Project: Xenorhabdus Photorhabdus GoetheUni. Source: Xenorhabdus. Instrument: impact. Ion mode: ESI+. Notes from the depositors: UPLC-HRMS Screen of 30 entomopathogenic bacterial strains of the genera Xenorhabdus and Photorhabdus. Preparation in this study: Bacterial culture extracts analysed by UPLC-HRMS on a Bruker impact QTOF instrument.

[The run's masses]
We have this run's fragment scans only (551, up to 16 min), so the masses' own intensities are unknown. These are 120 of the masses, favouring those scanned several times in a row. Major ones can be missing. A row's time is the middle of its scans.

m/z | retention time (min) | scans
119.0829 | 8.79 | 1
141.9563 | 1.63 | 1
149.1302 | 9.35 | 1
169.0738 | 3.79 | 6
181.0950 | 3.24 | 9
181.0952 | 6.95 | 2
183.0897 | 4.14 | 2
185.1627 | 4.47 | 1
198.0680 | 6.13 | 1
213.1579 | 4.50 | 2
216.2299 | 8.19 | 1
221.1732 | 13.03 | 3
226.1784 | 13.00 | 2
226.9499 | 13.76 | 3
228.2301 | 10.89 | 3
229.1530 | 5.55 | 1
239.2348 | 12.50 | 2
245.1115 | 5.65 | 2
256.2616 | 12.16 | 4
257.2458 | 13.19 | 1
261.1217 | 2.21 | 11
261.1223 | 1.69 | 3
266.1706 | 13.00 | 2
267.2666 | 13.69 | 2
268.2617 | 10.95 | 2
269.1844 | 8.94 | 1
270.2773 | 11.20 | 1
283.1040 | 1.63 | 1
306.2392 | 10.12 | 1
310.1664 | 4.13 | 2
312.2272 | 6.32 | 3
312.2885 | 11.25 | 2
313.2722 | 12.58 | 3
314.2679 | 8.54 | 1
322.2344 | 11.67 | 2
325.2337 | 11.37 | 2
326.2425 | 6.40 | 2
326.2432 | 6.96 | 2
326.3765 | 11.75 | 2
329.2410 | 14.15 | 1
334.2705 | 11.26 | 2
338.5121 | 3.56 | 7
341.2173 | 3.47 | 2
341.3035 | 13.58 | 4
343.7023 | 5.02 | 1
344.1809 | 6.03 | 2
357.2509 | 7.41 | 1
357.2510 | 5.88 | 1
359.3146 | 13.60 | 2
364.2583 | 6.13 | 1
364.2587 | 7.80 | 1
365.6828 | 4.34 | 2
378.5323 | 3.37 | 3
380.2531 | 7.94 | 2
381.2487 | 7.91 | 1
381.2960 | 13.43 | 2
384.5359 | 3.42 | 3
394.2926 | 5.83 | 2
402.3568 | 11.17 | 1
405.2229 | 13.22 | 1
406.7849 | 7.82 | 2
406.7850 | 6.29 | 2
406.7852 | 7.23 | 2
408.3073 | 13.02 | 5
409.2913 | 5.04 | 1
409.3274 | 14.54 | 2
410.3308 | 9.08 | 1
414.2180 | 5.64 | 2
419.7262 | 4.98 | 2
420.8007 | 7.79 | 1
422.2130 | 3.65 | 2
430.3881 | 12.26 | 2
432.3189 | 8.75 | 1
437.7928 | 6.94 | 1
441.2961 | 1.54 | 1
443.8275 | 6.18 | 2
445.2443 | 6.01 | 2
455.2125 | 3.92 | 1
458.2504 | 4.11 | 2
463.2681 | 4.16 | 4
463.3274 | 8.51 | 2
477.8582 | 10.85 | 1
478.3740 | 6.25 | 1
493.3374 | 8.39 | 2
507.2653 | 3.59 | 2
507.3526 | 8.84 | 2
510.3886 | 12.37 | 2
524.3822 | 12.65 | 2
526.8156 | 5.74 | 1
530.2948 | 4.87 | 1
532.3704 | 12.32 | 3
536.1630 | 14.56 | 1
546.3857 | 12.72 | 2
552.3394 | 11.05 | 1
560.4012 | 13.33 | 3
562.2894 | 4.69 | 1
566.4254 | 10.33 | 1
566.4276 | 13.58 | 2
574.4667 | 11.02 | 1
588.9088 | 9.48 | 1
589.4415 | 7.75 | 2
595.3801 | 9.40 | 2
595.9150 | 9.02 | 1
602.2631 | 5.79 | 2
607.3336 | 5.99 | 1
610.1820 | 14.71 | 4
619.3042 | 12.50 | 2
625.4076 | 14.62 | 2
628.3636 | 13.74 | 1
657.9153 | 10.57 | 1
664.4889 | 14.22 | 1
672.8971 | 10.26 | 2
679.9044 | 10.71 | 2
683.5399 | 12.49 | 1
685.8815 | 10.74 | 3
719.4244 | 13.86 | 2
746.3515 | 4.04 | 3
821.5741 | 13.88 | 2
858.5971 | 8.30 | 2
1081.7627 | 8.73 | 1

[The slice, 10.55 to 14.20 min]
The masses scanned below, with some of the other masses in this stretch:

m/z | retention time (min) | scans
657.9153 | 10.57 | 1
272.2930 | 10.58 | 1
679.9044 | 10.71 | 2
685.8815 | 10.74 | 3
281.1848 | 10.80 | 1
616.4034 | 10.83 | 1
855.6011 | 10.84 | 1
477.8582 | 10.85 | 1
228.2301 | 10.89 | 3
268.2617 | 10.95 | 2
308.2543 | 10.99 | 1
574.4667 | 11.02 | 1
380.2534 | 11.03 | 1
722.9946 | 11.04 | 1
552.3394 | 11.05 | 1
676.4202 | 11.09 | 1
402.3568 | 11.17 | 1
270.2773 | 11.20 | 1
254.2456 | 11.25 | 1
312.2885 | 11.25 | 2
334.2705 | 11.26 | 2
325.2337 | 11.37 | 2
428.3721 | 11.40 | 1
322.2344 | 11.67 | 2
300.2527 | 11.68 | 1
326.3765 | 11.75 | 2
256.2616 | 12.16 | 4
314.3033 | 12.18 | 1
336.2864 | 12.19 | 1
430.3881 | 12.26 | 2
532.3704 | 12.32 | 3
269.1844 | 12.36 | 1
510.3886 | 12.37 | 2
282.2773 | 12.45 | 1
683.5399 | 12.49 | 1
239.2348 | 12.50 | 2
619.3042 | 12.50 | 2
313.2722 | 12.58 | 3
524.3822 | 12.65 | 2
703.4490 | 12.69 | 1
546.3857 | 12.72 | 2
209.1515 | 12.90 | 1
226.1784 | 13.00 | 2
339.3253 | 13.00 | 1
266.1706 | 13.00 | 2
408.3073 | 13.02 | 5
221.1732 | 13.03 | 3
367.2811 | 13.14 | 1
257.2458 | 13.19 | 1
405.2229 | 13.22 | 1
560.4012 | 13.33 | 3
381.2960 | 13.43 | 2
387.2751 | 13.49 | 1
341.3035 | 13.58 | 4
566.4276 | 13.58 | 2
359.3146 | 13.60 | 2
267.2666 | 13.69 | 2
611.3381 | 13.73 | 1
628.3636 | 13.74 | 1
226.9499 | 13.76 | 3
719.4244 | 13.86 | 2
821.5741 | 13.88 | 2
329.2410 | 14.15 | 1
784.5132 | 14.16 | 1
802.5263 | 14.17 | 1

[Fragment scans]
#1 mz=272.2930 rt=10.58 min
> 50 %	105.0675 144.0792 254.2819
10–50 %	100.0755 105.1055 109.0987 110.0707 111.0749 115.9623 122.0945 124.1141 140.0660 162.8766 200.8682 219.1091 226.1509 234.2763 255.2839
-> Ion formula probably C17H38NO+. Much of the strong signal is not assigned to this ion.

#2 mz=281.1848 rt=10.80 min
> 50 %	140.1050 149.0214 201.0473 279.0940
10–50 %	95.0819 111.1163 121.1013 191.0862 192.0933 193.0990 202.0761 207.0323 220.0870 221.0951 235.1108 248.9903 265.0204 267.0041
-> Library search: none. No confident formula. Low-mass fragments fit 121.1013 C9H13+, 111.1163 C8H15+.

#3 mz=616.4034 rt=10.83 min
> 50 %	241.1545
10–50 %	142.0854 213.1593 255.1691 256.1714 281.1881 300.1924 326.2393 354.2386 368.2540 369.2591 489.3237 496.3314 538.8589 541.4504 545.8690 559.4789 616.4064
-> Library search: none. Ranked ion formulas (unconfirmed): C32H58NO10+ 0.14.

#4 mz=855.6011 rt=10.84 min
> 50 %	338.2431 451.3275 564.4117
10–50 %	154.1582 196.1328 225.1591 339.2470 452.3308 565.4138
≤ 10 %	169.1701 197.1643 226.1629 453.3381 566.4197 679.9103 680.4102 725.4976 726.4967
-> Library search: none. No confident formula. Low-mass fragments fit 169.1701 C10H21N2+, 154.1582 C10H20N+.

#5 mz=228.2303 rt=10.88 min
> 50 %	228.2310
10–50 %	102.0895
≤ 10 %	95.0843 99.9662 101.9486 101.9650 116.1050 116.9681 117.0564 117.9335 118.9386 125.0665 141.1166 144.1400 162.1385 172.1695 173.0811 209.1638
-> Ion formula probably C14H30NO+.
Assigned peaks: 95.0843: C7H11+ | 102.0895: C5H12NO+ | 116.1050: C6H14NO+ | 172.1695: C10H22NO+ | 228.2310: C14H30NO+ (precursor)
Candidates for C14H29NO [M+H]+, with the chance of each: Tetradecanamide, CCCCCCCCCCCCCC(N)=O, p=0.26 | NN-Dimethyllauramide, CCCCCCCCCCCC(=O)N(C)C, p=0.06 | N-butyldecanamide, CCCCCCCCCC(=O)NCCCC, p=0.03 | something else, p=0.65

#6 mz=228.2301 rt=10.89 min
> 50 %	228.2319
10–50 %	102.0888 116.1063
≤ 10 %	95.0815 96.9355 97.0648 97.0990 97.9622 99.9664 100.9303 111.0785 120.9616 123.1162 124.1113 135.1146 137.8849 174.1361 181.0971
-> Likely formula C14H29NO ([M+H]+, ion C14H30NO+).
Assigned peaks: 97.0648: C6H9O+ | 97.0990: C7H13+ | 102.0888: C5H12NO+ | 111.0785: C7H11O+ | 116.1063: C6H14NO+ | 123.1162: C9H15+ | 124.1113: C8H14N+ | 228.2319: C14H30NO+ (precursor)
Candidates for C14H29NO [M+H]+, with the chance of each: NN-Dimethyllauramide, CCCCCCCCCCCC(=O)N(C)C, p=0.44 | Tetradecanamide, CCCCCCCCCCCCCC(N)=O, p=0.06 | something else, p=0.50

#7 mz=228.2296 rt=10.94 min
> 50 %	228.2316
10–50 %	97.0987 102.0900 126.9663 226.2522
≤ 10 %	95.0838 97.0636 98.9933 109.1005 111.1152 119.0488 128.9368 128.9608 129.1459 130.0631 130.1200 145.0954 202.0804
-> Ion formula probably C14H30NO+. A better scan would help confirm this.

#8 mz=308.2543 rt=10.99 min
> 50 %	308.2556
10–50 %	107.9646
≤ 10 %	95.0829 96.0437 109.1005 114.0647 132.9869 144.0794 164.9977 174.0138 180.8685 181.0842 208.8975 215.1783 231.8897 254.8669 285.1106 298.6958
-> Composition C17H35NNaO2+; not identified further. This ion alone may not settle the call.

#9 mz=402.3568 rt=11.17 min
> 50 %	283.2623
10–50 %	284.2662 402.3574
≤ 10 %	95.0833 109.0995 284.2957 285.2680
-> Likely 2-hexadecanoyloxyethyl-bis(2-hydroxyethyl)-methylazanium, CCCCCCCCCCCCCCCC(=O)OCC[N+](C)(CCO)CCO or a close isomer (C23H48NO4, [M]+).
Assigned peaks: 283.2623: C18H35O2+ | 402.3574: C23H48NO4+ (precursor)

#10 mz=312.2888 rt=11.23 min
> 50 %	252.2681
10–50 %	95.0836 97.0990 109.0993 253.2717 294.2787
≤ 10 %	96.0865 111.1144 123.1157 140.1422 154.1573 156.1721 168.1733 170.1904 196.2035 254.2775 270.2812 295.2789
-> Ion formula probably C19H38NO2+. A better scan would help confirm this.
Assigned peaks: 95.0836: C7H11+ | 97.0990: C7H13+ | 109.0993: C8H13+ | 123.1157: C9H15+ | 252.2681: C17H34N+ | 294.2787: C19H36NO+

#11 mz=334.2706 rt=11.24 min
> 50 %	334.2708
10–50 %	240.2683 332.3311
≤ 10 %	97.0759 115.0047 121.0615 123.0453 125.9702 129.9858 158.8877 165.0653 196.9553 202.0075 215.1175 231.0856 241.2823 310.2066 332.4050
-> Ion formula probably C19H37NNaO2+. This ion alone may not settle the call.

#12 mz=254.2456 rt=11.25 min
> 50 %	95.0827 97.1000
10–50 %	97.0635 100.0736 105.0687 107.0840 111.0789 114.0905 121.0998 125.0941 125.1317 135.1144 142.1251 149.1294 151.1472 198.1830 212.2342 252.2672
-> A weak lead: FA 16:1 amide, C16H31NO, [M+H]+.
Assigned peaks: 97.0635: C6H9O+ | 97.1000: C7H13+ | 100.0736: C5H10NO+ | 105.0687: C8H9+ | 107.0840: C8H11+ | 111.0789: C7H11O+ | 114.0905: C6H12NO+ | 121.0998: C9H13+ | 125.0941: C8H13O+ | 125.1317: C9H17+ | 135.1144: C10H15+ | 151.1472: C11H19+ | 198.1830: C12H24NO+ | 212.2342: C14H30N+

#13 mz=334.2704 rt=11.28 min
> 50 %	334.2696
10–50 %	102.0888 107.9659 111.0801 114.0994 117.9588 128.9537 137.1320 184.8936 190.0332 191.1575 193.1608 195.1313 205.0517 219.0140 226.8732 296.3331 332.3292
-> Ion formula probably C19H37NNaO2+. This ion alone may not settle the call. Much of the strong signal is not assigned to this ion.

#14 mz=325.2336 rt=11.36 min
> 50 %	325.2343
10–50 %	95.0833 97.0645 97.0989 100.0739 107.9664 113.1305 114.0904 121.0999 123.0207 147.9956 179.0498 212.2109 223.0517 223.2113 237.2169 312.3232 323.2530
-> Ion formula probably C17H34NaO4+. This ion alone may not settle the call.

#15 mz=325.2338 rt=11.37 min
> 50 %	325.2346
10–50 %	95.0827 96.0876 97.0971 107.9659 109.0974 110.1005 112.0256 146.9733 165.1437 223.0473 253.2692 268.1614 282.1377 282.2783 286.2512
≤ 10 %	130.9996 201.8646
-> Ion formula probably C17H34NaO4+. This ion alone may not settle the call.

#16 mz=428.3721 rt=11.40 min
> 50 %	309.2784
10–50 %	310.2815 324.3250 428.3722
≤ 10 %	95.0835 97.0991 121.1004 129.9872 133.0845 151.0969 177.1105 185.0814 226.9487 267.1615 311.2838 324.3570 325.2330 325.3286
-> [M]+ of C25H50NO4; a weak lead is CCCCCCCCC=CCCCCCCCC(=O)OCC[N+](C)(CCO)CCO or something close to it.
Assigned peaks: 309.2784: C20H37O2+ | 324.3250: C21H42NO+ | 428.3722: C25H50NO4+ (precursor)

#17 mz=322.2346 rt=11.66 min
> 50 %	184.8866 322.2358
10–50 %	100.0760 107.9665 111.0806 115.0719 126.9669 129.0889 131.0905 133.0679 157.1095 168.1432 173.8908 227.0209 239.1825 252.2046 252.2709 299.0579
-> Composition C17H33NNaO3+; not identified further. This ion alone may not settle the call.

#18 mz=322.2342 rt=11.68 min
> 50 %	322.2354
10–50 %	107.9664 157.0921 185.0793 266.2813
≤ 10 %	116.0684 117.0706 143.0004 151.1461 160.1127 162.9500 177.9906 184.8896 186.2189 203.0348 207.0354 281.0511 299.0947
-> Ion formula probably C17H33NNaO3+. This ion alone may not settle the call.

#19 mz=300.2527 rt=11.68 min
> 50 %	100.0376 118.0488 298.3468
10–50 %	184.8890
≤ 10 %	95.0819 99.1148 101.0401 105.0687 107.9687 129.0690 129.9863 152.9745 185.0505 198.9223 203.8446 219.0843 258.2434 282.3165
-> Likely formula C17H33NO3 ([M+H]+, ion C17H34NO3+).
Assigned peaks: 99.1148: C7H15+ | 100.0376: C4H6NO2+ | 105.0687: C8H9+ | 118.0488: C4H8NO3+

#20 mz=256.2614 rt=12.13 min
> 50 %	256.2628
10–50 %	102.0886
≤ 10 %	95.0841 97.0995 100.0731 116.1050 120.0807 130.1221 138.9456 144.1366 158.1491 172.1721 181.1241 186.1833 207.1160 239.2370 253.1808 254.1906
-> Likely formula C16H33NO ([M+H]+, ion C16H34NO+). A better scan would help confirm this.
Assigned peaks: 95.0841: C7H11+ | 97.0995: C7H13+ | 100.0731: C5H10NO+ | 102.0886: C5H12NO+ | 116.1050: C6H14NO+ | 130.1221: C7H16NO+ | 144.1366: C8H18NO+ | 186.1833: C11H24NO+ | 239.2370: C16H31O+ | 256.2628: C16H34NO+ (precursor)

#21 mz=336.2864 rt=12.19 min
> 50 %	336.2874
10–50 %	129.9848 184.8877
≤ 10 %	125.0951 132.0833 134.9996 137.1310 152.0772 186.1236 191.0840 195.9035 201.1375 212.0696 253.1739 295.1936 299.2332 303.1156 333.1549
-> Composition C19H39NNaO2+; not identified further. This ion alone may not settle the call.

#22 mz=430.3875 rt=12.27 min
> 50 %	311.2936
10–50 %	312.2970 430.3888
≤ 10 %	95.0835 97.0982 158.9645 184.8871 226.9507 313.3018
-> [M]+ of C25H52NO4; a weak lead is bis(2-hydroxyethyl)-methyl-(2-octadecanoyloxyethyl)azanium, CCCCCCCCCCCCCCCCCC(=O)OCC[N+](C)(CCO)CCO or something close to it.
Assigned peaks: 311.2936: C20H39O2+ | 430.3888: C25H52NO4+ (precursor)

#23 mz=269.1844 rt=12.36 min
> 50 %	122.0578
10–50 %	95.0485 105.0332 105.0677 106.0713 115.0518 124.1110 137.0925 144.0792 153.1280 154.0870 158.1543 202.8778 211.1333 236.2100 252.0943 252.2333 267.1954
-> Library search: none. No confident formula.

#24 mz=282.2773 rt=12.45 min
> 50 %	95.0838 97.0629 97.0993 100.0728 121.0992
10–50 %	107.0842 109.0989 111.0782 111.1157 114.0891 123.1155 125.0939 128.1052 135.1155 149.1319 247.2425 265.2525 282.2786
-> Composition C18H36NO+; not identified further.
Assigned peaks: 95.0838: C7H11+ | 97.0629: C6H9O+ | 97.0993: C7H13+ | 107.0842: C8H11+ | 109.0989: C8H13+ | 111.0782: C7H11O+ | 111.1157: C8H15+ | 114.0891: C6H12NO+ | 121.0992: C9H13+ | 123.1155: C9H15+ | 125.0939: C8H13O+ | 128.1052: C7H14NO+ | 135.1155: C10H15+ | 149.1319: C11H17+ | 247.2425: C18H31+ | 265.2525: C18H33O+ | 282.2786: C18H36NO+ (precursor)

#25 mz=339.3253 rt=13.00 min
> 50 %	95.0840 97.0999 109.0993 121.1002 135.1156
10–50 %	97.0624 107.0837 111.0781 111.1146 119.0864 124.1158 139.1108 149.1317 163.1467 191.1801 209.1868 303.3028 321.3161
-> Ion formula probably C22H43O2+.
Assigned peaks: 95.0840: C7H11+ | 97.0624: C6H9O+ | 97.0999: C7H13+ | 107.0837: C8H11+ | 109.0993: C8H13+ | 111.0781: C7H11O+ | 111.1146: C8H15+ | 121.1002: C9H13+ | 135.1156: C10H15+ | 139.1108: C9H15O+ | 149.1317: C11H17+ | 163.1467: C12H19+ | 209.1868: C14H25O+ | 303.3028: C22H39+

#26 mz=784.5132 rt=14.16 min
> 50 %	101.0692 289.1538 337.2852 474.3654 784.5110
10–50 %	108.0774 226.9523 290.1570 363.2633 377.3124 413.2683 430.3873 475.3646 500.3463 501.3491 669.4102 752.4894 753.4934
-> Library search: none. No confident formula. Precursor loses CH4O to 752.4894. Low-mass fragments fit 101.0692 C4H9N2O+.

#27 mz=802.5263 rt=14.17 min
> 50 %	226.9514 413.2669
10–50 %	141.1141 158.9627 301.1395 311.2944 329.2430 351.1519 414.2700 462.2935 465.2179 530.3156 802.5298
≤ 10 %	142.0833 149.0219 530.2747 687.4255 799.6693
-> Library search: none. No confident formula.

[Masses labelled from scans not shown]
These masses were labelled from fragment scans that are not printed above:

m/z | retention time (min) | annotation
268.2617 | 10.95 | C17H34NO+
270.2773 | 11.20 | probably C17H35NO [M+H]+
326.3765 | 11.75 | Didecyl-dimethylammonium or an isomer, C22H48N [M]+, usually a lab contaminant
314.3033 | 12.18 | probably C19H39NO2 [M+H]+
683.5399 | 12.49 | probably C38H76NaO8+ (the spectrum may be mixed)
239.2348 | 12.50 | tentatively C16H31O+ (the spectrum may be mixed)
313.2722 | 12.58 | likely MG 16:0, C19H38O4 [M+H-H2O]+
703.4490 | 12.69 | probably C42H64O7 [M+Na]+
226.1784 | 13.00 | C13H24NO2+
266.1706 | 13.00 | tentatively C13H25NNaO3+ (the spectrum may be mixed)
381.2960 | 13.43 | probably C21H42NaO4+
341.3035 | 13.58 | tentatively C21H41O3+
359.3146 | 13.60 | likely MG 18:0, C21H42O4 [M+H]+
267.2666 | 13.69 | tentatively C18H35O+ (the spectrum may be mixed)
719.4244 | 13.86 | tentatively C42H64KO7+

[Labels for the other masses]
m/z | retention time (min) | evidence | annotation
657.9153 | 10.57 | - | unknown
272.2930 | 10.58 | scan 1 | tentatively C17H38NO+ (the spectrum may be mixed)
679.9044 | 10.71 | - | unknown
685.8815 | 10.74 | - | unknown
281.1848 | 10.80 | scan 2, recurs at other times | unknown (perhaps background, or a peak's tail)
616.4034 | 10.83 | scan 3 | unknown
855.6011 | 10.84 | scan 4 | unknown
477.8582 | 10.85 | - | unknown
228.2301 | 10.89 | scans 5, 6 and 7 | probably C14H29NO [M+H]+
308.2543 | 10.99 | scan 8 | probably C17H35NNaO2+
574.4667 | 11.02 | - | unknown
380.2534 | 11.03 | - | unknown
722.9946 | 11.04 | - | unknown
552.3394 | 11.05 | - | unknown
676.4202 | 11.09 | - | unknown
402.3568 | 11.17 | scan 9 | likely 2-hexadecanoyloxyethyl-bis(2-hydroxyethyl)-methylazanium or an isomer, C23H48NO4 [M]+, usually a lab contaminant
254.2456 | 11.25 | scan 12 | tentatively FA 16:1 amide, C16H31NO [M+H]+
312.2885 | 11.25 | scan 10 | tentatively C19H38NO2+
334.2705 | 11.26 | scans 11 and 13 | tentatively C19H37NNaO2+
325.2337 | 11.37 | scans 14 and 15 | tentatively C17H34NaO4+
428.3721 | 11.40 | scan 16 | tentatively CCCCCCCCC=CCCCCCCCC(=O)OCC[N+](C)(CCO)CCO or an isomer, C25H50NO4 [M]+, usually a lab contaminant
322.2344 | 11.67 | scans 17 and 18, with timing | probably [M+Na]+ of the molecule that gives 300.2527 (C17H33NO3)
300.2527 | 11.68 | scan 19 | probably C17H33NO3 [M+H]+
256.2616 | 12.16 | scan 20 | probably C16H33NO [M+H]+
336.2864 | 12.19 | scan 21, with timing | probably [M+Na]+ of the molecule that gives 314.3033 (C19H39NO2)
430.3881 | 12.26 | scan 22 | tentatively bis(2-hydroxyethyl)-methyl-(2-octadecanoyloxyethyl)azanium or an isomer, C25H52NO4 [M]+, usually a lab contaminant
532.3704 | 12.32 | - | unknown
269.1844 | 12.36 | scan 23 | unknown
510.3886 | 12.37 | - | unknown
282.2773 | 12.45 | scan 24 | C18H36NO+
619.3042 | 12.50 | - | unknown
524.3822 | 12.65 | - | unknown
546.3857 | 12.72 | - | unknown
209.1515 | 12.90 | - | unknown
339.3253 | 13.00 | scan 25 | tentatively C22H43O2+
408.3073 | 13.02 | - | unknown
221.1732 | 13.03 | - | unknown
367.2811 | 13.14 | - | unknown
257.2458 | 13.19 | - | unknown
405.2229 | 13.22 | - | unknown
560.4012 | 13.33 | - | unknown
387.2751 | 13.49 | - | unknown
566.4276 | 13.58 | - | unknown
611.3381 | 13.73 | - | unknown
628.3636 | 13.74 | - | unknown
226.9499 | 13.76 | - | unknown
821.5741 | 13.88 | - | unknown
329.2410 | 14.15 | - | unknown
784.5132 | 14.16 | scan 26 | unknown
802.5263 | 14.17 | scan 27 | unknown

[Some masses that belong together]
- At 11.68 min, 2 masses probably come from one molecule, C17H33NO3: 300.2527 [M+H]+ and 322.2344 [M+Na]+.
- At 12.18 min, 2 masses probably come from one molecule, C19H39NO2: 314.3033 [M+H]+ and 336.2864 [M+Na]+.